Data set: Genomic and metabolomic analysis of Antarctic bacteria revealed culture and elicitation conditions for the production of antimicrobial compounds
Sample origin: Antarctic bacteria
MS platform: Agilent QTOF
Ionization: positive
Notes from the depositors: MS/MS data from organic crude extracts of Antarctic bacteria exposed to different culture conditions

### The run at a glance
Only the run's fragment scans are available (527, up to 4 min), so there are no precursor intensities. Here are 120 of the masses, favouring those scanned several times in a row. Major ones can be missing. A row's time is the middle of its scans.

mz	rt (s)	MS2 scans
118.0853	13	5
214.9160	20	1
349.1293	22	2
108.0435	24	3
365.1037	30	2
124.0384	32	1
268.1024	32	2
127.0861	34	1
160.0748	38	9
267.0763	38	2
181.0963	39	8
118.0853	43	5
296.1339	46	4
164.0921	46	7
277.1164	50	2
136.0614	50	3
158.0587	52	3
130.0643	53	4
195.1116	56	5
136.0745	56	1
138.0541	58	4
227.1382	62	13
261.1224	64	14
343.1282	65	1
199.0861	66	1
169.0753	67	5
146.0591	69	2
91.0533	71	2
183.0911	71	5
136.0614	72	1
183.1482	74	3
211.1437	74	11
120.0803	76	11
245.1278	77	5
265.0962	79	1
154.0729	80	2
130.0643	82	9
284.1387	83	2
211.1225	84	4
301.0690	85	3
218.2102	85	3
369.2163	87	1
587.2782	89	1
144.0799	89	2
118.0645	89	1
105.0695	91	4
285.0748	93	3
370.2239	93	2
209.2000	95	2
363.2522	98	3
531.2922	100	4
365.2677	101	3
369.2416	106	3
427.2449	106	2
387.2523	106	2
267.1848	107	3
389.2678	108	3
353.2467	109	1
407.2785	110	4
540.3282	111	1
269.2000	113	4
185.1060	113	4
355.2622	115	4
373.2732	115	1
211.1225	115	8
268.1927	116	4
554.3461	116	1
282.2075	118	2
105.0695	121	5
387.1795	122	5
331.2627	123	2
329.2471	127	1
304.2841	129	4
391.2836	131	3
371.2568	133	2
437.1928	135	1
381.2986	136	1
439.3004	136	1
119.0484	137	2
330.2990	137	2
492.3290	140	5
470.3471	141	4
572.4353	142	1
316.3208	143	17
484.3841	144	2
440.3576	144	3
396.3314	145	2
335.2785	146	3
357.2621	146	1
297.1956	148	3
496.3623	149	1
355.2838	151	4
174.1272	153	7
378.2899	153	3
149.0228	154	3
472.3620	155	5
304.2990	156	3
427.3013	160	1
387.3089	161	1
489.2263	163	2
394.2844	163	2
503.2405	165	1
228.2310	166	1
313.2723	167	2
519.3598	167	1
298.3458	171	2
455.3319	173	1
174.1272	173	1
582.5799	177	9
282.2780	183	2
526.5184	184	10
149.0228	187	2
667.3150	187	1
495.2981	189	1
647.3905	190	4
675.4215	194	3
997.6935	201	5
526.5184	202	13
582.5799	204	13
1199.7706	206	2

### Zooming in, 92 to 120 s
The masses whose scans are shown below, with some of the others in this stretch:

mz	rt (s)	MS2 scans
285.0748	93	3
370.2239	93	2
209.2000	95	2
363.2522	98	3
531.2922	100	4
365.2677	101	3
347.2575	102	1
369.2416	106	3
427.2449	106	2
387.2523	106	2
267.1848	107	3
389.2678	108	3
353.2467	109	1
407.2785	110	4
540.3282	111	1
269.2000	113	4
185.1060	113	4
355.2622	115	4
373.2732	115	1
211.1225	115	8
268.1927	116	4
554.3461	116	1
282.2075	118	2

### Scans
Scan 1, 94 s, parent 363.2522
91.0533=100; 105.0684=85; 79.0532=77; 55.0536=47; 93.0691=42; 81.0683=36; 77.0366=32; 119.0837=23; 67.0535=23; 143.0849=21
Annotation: Ion C22H35O4+, likely [M+H]+ of C22H34O4; structure open. Confidence 0.91.
Annotated peaks:
- m/z 55.0536 C4H7+
- m/z 67.0535 C5H7+
- m/z 79.0532 C6H7+
- m/z 81.0683 C6H9+
- m/z 91.0533 C7H7+
- m/z 93.0691 C7H9+
- m/z 105.0684 C8H9+
- m/z 119.0837 C9H11+
- m/z 143.0849 C11H11+

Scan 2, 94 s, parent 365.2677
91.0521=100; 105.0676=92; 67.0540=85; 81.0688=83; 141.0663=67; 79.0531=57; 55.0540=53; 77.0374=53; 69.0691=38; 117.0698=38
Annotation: Ion C22H37O4+, likely [M+H]+ of C22H36O4; structure open. Confidence 0.93.
Annotated peaks:
- m/z 55.0540 C4H7+
- m/z 67.0540 C5H7+
- m/z 69.0691 C5H9+
- m/z 77.0374 C6H5+
- m/z 79.0531 C6H7+
- m/z 81.0688 C6H9+
- m/z 117.0698 C9H9+

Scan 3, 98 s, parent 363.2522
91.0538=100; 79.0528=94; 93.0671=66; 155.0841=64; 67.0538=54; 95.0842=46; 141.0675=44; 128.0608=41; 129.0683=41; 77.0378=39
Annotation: Ion C22H35O4+, likely [M+H]+ of C22H34O4; structure open. Confidence 0.90.
Annotated peaks:
- m/z 67.0538 C5H7+
- m/z 77.0378 C6H5+
- m/z 79.0528 C6H7+
- m/z 91.0538 C7H7+
- m/z 95.0842 C7H11+
- m/z 129.0683 C10H9+
- m/z 155.0841 C12H11+

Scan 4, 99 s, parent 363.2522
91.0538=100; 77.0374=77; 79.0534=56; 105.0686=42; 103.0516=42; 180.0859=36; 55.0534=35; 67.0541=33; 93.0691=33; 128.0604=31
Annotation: Ion C22H35O4+, likely [M+H]+ of C22H34O4; structure open. Confidence 0.91.
Annotated peaks:
- m/z 55.0534 C4H7+
- m/z 67.0541 C5H7+
- m/z 77.0374 C6H5+
- m/z 79.0534 C6H7+
- m/z 91.0538 C7H7+
- m/z 93.0691 C7H9+
- m/z 105.0686 C8H9+

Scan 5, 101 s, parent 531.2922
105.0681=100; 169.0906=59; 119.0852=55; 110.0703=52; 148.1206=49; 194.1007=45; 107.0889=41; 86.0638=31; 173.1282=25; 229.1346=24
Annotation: By mass alone: 119.0852 C9H11+. No confident formula. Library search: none.

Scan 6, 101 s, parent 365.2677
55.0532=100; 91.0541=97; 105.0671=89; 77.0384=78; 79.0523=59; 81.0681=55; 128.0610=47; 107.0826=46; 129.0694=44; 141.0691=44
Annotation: Ion C22H37O4+, likely [M+H]+ of C22H36O4; structure open. Confidence 0.93.
Annotated peaks:
- m/z 55.0532 C4H7+
- m/z 77.0384 C6H5+
- m/z 81.0681 C6H9+
- m/z 91.0541 C7H7+
- m/z 129.0694 C10H9+
- m/z 141.0691 C11H9+

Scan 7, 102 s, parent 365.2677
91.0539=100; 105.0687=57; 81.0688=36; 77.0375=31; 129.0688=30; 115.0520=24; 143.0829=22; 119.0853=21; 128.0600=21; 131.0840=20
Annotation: Ion C22H37O4+, likely [M+H]+ of C22H36O4; structure open. Confidence 0.93.
Annotated peaks:
- m/z 77.0375 C6H5+
- m/z 81.0688 C6H9+
- m/z 91.0539 C7H7+
- m/z 105.0687 C8H9+
- m/z 119.0853 C9H11+
- m/z 129.0688 C10H9+
- m/z 131.0840 C10H11+

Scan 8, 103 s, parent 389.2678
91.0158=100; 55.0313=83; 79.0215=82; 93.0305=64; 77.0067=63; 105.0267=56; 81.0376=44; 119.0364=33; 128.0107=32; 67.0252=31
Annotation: Ion formula probably C24H37O4+. This scan alone may not settle the call. Some main peaks are unassigned, so the spectrum may be mixed.

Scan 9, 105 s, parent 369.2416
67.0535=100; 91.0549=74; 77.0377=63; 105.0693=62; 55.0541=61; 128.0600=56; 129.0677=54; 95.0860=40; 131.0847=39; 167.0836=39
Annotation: Ion formula C24H33O3+; adduct and structure open. This ion alone may not settle the call. Confidence 0.92.
Annotated peaks:
- m/z 55.0541 C4H7+
- m/z 67.0535 C5H7+
- m/z 77.0377 C6H5+
- m/z 91.0549 C7H7+
- m/z 95.0860 C7H11+
- m/z 105.0693 C8H9+
- m/z 131.0847 C10H11+
- m/z 167.0836 C13H11+

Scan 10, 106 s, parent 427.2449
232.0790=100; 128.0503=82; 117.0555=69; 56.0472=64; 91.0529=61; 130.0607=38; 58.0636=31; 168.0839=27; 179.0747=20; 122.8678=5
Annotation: Ion formula C24H36NaO5+; adduct and structure open. This ion alone may not settle the call. Some main peaks are unassigned, so the spectrum may be mixed.

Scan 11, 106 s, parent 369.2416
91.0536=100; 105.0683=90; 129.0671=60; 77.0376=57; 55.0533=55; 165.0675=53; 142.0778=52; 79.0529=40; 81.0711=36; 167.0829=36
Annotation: Ion formula C24H33O3+; adduct and structure open. This ion alone may not settle the call. Confidence 0.95.
Annotated peaks:
- m/z 55.0533 C4H7+
- m/z 77.0376 C6H5+
- m/z 79.0529 C6H7+
- m/z 81.0711 C6H9+
- m/z 91.0536 C7H7+
- m/z 105.0683 C8H9+

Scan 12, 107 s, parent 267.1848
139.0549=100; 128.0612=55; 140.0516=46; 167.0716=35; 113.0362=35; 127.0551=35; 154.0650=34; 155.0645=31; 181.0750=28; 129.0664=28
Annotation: Likely calcium adduct ion: CaC14H29NO+. Confidence 0.55.

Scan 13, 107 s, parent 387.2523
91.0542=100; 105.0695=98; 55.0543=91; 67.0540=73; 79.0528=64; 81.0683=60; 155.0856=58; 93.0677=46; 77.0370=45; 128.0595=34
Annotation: [M+H]+ of C24H34O4; best candidate, uncertain: Medroxyprogesterone acetate, CC(=O)OC1(C(C)=O)CCC2C3CC(C)=C4CC(=O)CCC4(C)C3CCC21C. Confidence 0.60.
Annotated peaks:
- m/z 55.0543 C4H7+
- m/z 67.0540 C5H7+
- m/z 77.0370 C6H5+
- m/z 79.0528 C6H7+
- m/z 81.0683 C6H9+
- m/z 91.0542 C7H7+
- m/z 105.0695 C8H9+
- m/z 155.0856 C12H11+
Possible structures for C24H34O4 [M+H]+ (probability):
- Medroxyprogesterone acetate, CC(=O)OC1(C(C)=O)CCC2C3CC(C)=C4CC(=O)CCC4(C)C3CCC21C 60%
- other 40%

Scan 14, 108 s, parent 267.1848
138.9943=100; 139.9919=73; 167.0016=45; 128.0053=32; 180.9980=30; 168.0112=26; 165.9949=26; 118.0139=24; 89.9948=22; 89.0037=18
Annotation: Ion formula probably C18H23N2+. This scan alone may not settle the call. Some main peaks are unassigned, so the spectrum may be mixed.

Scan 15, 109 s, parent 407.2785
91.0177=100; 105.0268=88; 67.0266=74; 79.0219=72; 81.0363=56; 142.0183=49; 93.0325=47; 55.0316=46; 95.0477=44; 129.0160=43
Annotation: Ion formula C24H39O5+; adduct and structure open. This scan alone may not settle the call. Some main peaks are unassigned, so the spectrum may be mixed.

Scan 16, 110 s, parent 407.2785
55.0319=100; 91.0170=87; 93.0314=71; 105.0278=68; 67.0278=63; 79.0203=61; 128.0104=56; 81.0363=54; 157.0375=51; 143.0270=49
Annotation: Ion formula C24H39O5+; adduct and structure open. This scan alone may not settle the call. Some main peaks are unassigned, so the spectrum may be mixed.

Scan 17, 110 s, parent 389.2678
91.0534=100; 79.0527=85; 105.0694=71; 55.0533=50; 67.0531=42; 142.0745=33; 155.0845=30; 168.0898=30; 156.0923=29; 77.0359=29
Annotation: Ion formula probably C24H37O4+. Confidence 0.86.
Annotated peaks:
- m/z 55.0533 C4H7+
- m/z 67.0531 C5H7+
- m/z 79.0527 C6H7+
- m/z 91.0534 C7H7+
- m/z 105.0694 C8H9+
- m/z 155.0845 C12H11+

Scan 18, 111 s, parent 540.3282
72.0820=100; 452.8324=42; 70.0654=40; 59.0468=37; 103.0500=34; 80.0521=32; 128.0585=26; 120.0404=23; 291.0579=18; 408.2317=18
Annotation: By mass alone: 72.0820 C4H10N+, 70.0654 C4H8N+. Possible markers: 70.0654 (proline immonium). No confident formula. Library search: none.

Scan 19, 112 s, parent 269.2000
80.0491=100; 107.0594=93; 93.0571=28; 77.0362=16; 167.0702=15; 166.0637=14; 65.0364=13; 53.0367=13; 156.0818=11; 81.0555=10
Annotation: Ion C18H25N2+, likely [M+H]+ of C18H24N2; structure open. This scan alone may not settle the call. Confidence 0.93.
Annotated peaks:
- m/z 80.0491 C5H6N+
- m/z 107.0594 C6H7N2+
- m/z 156.0818 C11H10N+
Possible structures for C18H24N2 [M+H]+ (probability):
- 6PPD, CC(C)CC(C)Nc1ccc(Nc2ccccc2)cc1 22%
- 4-N-hexan-2-yl-1-N-phenylbenzene-1,4-diamine, CCCCC(C)Nc1ccc(Nc2ccccc2)cc1 11%
- other 67%

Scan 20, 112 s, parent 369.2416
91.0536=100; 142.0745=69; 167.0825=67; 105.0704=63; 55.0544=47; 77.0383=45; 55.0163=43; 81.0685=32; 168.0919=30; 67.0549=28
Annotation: By mass alone: 105.0704 C8H9+, 67.0549 C5H7+, 55.0544 C4H7+, 55.0163 C3H3O+. No confident formula. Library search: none.

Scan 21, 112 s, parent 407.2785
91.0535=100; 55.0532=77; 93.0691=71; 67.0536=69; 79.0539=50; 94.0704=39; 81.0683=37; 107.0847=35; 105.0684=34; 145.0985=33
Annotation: Ion C24H39O5+, likely [M+H]+ of C24H38O5; structure open. Confidence 0.78. Likely class: Steroids and steroid derivatives.
Annotated peaks:
- m/z 55.0532 C4H7+
- m/z 67.0536 C5H7+
- m/z 79.0539 C6H7+
- m/z 81.0683 C6H9+
- m/z 91.0535 C7H7+
- m/z 93.0691 C7H9+
- m/z 105.0684 C8H9+
- m/z 107.0847 C8H11+
Possible structures for C24H38O5 [M+H]+ (probability):
- Alfaprostol, COC(=O)CCCC=CCC1C(O)CC(O)C1C#CC(O)CCC1CCCCC1 6%
- 3alpha,6beta,7beta-Trihydroxy-5beta-chol-22-en-24-oic Acid, CC(C=CC(=O)O)C1CCC2C3C(O)C(O)C4CC(O)CCC4(C)C3CCC12C 4%
- other 90%

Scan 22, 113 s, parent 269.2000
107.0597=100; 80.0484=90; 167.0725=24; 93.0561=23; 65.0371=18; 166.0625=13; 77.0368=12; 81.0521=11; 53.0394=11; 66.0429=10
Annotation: Likely 6PPD, CC(C)CC(C)Nc1ccc(Nc2ccccc2)cc1 (C18H24N2, [M+H]+). Confidence 0.88. Likely class: Organonitrogen compounds.
Annotated peaks:
- m/z 53.0394 C4H5+
- m/z 65.0371 C5H5+
- m/z 77.0368 C6H5+ phenyl
- m/z 80.0484 C5H6N+
- m/z 107.0597 C6H7N2+
Possible structures for C18H24N2 [M+H]+ (probability):
- 6PPD, CC(C)CC(C)Nc1ccc(Nc2ccccc2)cc1 88%
- 4-N-hexan-2-yl-1-N-phenylbenzene-1,4-diamine, CCCCC(C)Nc1ccc(Nc2ccccc2)cc1 4%
- other 8%

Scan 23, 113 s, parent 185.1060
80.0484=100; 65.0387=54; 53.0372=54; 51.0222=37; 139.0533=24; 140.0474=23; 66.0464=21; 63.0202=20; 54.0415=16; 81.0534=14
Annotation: Ion C12H13N2+, likely [M+H]+ of C12H12N2; structure open. Confidence 0.98.
Annotated peaks:
- m/z 51.0222 C4H3+
- m/z 53.0372 C4H5+
- m/z 65.0387 C5H5+
- m/z 80.0484 C5H6N+
- m/z 139.0533 C11H7+ (CH6N2 lost)
- m/z 140.0474 C10H6N+ (C2H7N lost)

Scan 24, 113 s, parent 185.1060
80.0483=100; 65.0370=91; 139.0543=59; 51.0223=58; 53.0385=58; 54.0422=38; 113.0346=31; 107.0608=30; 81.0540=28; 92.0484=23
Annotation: Ion C12H13N2+, likely [M+H]+ of C12H12N2; structure open. Confidence 0.98.
Annotated peaks:
- m/z 51.0223 C4H3+
- m/z 53.0385 C4H5+
- m/z 65.0370 C5H5+
- m/z 80.0483 C5H6N+
- m/z 92.0484 C6H6N+ (C6H7N lost)
- m/z 107.0608 C6H7N2+ (C6H6 lost)
- m/z 139.0543 C11H7+ (CH6N2 lost)

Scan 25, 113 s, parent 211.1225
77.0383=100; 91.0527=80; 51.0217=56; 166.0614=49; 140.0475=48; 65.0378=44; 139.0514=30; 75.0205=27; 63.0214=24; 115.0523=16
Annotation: Ion C14H15N2+, likely [M+H]+ of C14H14N2; structure open. Confidence 0.88.
Annotated peaks:
- m/z 51.0217 C4H3+
- m/z 63.0214 C5H3+
- m/z 65.0378 C5H5+
- m/z 77.0383 C6H5+
- m/z 91.0527 C7H7+
- m/z 115.0523 C9H7+ (C5H8N2 lost)
- m/z 140.0475 C10H6N+ (C4H9N lost)
Possible structures for C14H14N2 [M+H]+ (probability):
- N,N-diphenylaziridin-1-amine, c1ccc(N(c2ccccc2)N2CC2)cc1 7%
- 2-ethenyl-1,1-diphenylhydrazine, C=CNN(c1ccccc1)c1ccccc1 5%
- other 88%

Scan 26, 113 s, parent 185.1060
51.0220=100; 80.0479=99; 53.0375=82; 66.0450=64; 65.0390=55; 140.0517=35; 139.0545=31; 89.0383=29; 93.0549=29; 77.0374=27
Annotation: Ion C12H13N2+, likely [M+H]+ of C12H12N2; structure open. Confidence 0.99.
Annotated peaks:
- m/z 51.0220 C4H3+
- m/z 53.0375 C4H5+
- m/z 65.0390 C5H5+
- m/z 77.0374 C6H5+
- m/z 80.0479 C5H6N+
- m/z 89.0383 C7H5+ (C5H8N2 lost)
- m/z 139.0545 C11H7+ (CH6N2 lost)
Possible structures for C12H12N2 [M+H]+ (probability):
- N-Phenyl-1,4-benzenediamine, Nc1ccc(Nc2ccccc2)cc1 21%
- 2-N-phenylbenzene-1,2-diamine, Nc1ccccc1Nc1ccccc1 4%
- other 75%

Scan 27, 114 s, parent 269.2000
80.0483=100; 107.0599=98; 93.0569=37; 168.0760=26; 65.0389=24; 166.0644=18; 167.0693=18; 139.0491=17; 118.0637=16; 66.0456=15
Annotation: Likely 6PPD, CC(C)CC(C)Nc1ccc(Nc2ccccc2)cc1 (C18H24N2, [M+H]+). Confidence 0.86. Likely class: Organonitrogen compounds.
Annotated peaks:
- m/z 65.0389 C5H5+
- m/z 80.0483 C5H6N+
- m/z 107.0599 C6H7N2+
- m/z 118.0637 C8H8N+
Possible structures for C18H24N2 [M+H]+ (probability):
- 6PPD, CC(C)CC(C)Nc1ccc(Nc2ccccc2)cc1 86%
- 4-N-hexan-2-yl-1-N-phenylbenzene-1,4-diamine, CCCCC(C)Nc1ccc(Nc2ccccc2)cc1 4%
- other 10%

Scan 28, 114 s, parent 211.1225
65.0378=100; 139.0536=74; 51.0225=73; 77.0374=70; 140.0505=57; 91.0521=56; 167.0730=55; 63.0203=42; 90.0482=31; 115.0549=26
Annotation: Ion C14H15N2+, likely [M+H]+ of C14H14N2; structure open. Confidence 0.87.
Annotated peaks:
- m/z 51.0225 C4H3+
- m/z 65.0378 C5H5+
- m/z 77.0374 C6H5+
- m/z 115.0549 C9H7+ (C5H8N2 lost)
- m/z 139.0536 C11H7+ (C3H8N2 lost)
- m/z 140.0505 C10H6N+ (C4H9N lost)
Possible structures for C14H14N2 [M+H]+ (probability):
- N,N-diphenylaziridin-1-amine, c1ccc(N(c2ccccc2)N2CC2)cc1 7%
- 2-ethenyl-1,1-diphenylhydrazine, C=CNN(c1ccccc1)c1ccccc1 5%
- other 88%

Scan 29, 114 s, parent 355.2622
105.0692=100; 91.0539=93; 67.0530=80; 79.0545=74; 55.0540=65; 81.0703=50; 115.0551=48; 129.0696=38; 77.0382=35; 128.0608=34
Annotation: Ion formula C24H35O2+; adduct and structure open. This ion alone may not settle the call. Confidence 0.94.
Annotated peaks:
- m/z 55.0540 C4H7+
- m/z 67.0530 C5H7+
- m/z 77.0382 C6H5+
- m/z 79.0545 C6H7+
- m/z 81.0703 C6H9+
- m/z 91.0539 C7H7+
- m/z 105.0692 C8H9+
- m/z 115.0551 C9H7+
- m/z 129.0696 C10H9+

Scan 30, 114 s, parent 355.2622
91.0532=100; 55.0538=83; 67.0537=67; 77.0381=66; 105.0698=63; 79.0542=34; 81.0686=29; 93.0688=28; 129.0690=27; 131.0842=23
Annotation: Ion formula C24H35O2+; adduct and structure open. This ion alone may not settle the call. Confidence 0.92.
Annotated peaks:
- m/z 55.0538 C4H7+
- m/z 67.0537 C5H7+
- m/z 77.0381 C6H5+
- m/z 79.0542 C6H7+
- m/z 81.0686 C6H9+
- m/z 91.0532 C7H7+
- m/z 93.0688 C7H9+
- m/z 105.0698 C8H9+
- m/z 129.0690 C10H9+
- m/z 131.0842 C10H11+

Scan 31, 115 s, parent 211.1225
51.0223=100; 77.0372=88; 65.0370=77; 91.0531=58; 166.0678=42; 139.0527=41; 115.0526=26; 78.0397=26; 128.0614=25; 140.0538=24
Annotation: Ion C14H15N2+, likely [M+H]+ of C14H14N2; structure open. Confidence 0.88.
Annotated peaks:
- m/z 51.0223 C4H3+
- m/z 65.0370 C5H5+
- m/z 77.0372 C6H5+
- m/z 91.0531 C7H7+
- m/z 115.0526 C9H7+ (C5H8N2 lost)
- m/z 139.0527 C11H7+ (C3H8N2 lost)
Possible structures for C14H14N2 [M+H]+ (probability):
- N,N-diphenylaziridin-1-amine, c1ccc(N(c2ccccc2)N2CC2)cc1 7%
- 2-ethenyl-1,1-diphenylhydrazine, C=CNN(c1ccccc1)c1ccccc1 5%
- other 88%

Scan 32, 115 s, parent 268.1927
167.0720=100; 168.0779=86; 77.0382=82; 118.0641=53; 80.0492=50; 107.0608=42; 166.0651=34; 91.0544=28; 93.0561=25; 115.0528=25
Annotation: By mass alone: 91.0544 C7H7+. Possible markers: 91.0544 (benzyl or tropylium). No confident formula. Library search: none.

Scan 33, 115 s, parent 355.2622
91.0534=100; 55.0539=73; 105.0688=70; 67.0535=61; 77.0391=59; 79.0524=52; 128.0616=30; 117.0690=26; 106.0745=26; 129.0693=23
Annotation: Ion formula C24H35O2+; adduct and structure open. This ion alone may not settle the call. Confidence 0.94.
Annotated peaks:
- m/z 55.0539 C4H7+
- m/z 67.0535 C5H7+
- m/z 77.0391 C6H5+
- m/z 79.0524 C6H7+
- m/z 91.0534 C7H7+
- m/z 105.0688 C8H9+
- m/z 117.0690 C9H9+
- m/z 129.0693 C10H9+

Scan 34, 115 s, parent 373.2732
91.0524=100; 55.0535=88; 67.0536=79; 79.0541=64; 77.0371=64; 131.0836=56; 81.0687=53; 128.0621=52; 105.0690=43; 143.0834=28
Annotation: Ion C24H37O3+, likely [M+H]+ of C24H36O3; structure open. Confidence 0.75.
Annotated peaks:
- m/z 55.0535 C4H7+
- m/z 67.0536 C5H7+
- m/z 77.0371 C6H5+
- m/z 79.0541 C6H7+
- m/z 81.0687 C6H9+
- m/z 91.0524 C7H7+
- m/z 105.0690 C8H9+
- m/z 131.0836 C10H11+
- m/z 143.0834 C11H11+

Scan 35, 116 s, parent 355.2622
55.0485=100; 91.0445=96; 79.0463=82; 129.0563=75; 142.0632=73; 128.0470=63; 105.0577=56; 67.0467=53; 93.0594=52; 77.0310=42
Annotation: Comes out with scan 34, and together they fit one molecule, C24H36O3, as [M+H]+ there and [M+H-H2O]+ here. That would make the ion C24H35O2+.

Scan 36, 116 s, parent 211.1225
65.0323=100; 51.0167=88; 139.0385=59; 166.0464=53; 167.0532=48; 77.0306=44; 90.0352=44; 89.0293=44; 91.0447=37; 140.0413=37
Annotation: Ion formula probably C14H15N2+. This scan alone may not settle the call. Some main peaks are unassigned, so the spectrum may be mixed.

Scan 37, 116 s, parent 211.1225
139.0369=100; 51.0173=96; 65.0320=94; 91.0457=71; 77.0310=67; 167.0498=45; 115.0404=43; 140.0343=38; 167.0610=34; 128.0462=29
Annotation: Ion formula probably C14H15N2+. This scan alone may not settle the call. Some main peaks are unassigned, so the spectrum may be mixed.

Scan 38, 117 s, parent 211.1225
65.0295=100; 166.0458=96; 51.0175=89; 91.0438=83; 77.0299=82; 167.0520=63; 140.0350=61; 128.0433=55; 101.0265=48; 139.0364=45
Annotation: Ion formula probably C14H15N2+. This scan alone may not settle the call. Some main peaks are unassigned, so the spectrum may be mixed.

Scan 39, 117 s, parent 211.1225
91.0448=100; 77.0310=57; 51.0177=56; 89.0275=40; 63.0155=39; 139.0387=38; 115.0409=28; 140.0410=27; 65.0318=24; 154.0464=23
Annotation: Ion formula probably C14H15N2+. This scan alone may not settle the call. Some main peaks are unassigned, so the spectrum may be mixed.

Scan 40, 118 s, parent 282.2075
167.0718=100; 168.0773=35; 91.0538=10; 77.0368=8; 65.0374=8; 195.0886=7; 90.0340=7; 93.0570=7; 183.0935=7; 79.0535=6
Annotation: Reads as siloxane background ion. This scan alone may not settle the call. Confidence 0.93.

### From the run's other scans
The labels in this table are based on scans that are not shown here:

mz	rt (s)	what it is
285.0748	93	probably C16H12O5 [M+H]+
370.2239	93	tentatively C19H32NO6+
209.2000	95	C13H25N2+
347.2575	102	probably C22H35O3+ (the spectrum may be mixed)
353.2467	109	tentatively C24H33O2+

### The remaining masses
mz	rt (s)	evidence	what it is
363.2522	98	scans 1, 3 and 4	probably C22H34O4 [M+H]+
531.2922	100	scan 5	unassigned
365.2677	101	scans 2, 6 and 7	probably C22H36O4 [M+H]+
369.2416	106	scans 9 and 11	probably C24H33O3+
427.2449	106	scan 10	probably C24H36NaO5+ (the spectrum may be mixed)
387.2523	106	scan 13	tentatively Medroxyprogesterone acetate, C24H34O4 [M+H]+
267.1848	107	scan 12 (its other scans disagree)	probably a calcium adduct ion
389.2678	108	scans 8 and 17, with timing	probably [M+H-H2O]+ of the molecule that gives 407.2785 (C24H38O5)
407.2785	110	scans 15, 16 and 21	probably C24H38O5 [M+H]+
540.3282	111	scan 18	unassigned
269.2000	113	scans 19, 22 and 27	likely 6PPD, C18H24N2 [M+H]+, usually a lab contaminant
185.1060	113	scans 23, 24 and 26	probably C12H12N2 [M+H]+
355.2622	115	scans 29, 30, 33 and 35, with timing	probably [M+H-H2O]+ of the molecule that gives 373.2732 (C24H36O3)
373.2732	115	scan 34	probably C24H36O3 [M+H]+
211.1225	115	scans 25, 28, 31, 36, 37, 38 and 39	probably C14H14N2 [M+H]+
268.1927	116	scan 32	unassigned
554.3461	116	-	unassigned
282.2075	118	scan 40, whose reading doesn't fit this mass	unassigned

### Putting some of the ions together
- At 110 s, 2 masses probably come from one molecule, C24H38O5: 407.2785 [M+H]+ and 389.2678 [M+H-H2O]+.
- At 115 s, 2 masses probably come from one molecule, C24H36O3: 373.2732 [M+H]+ and 355.2622 [M+H-H2O]+.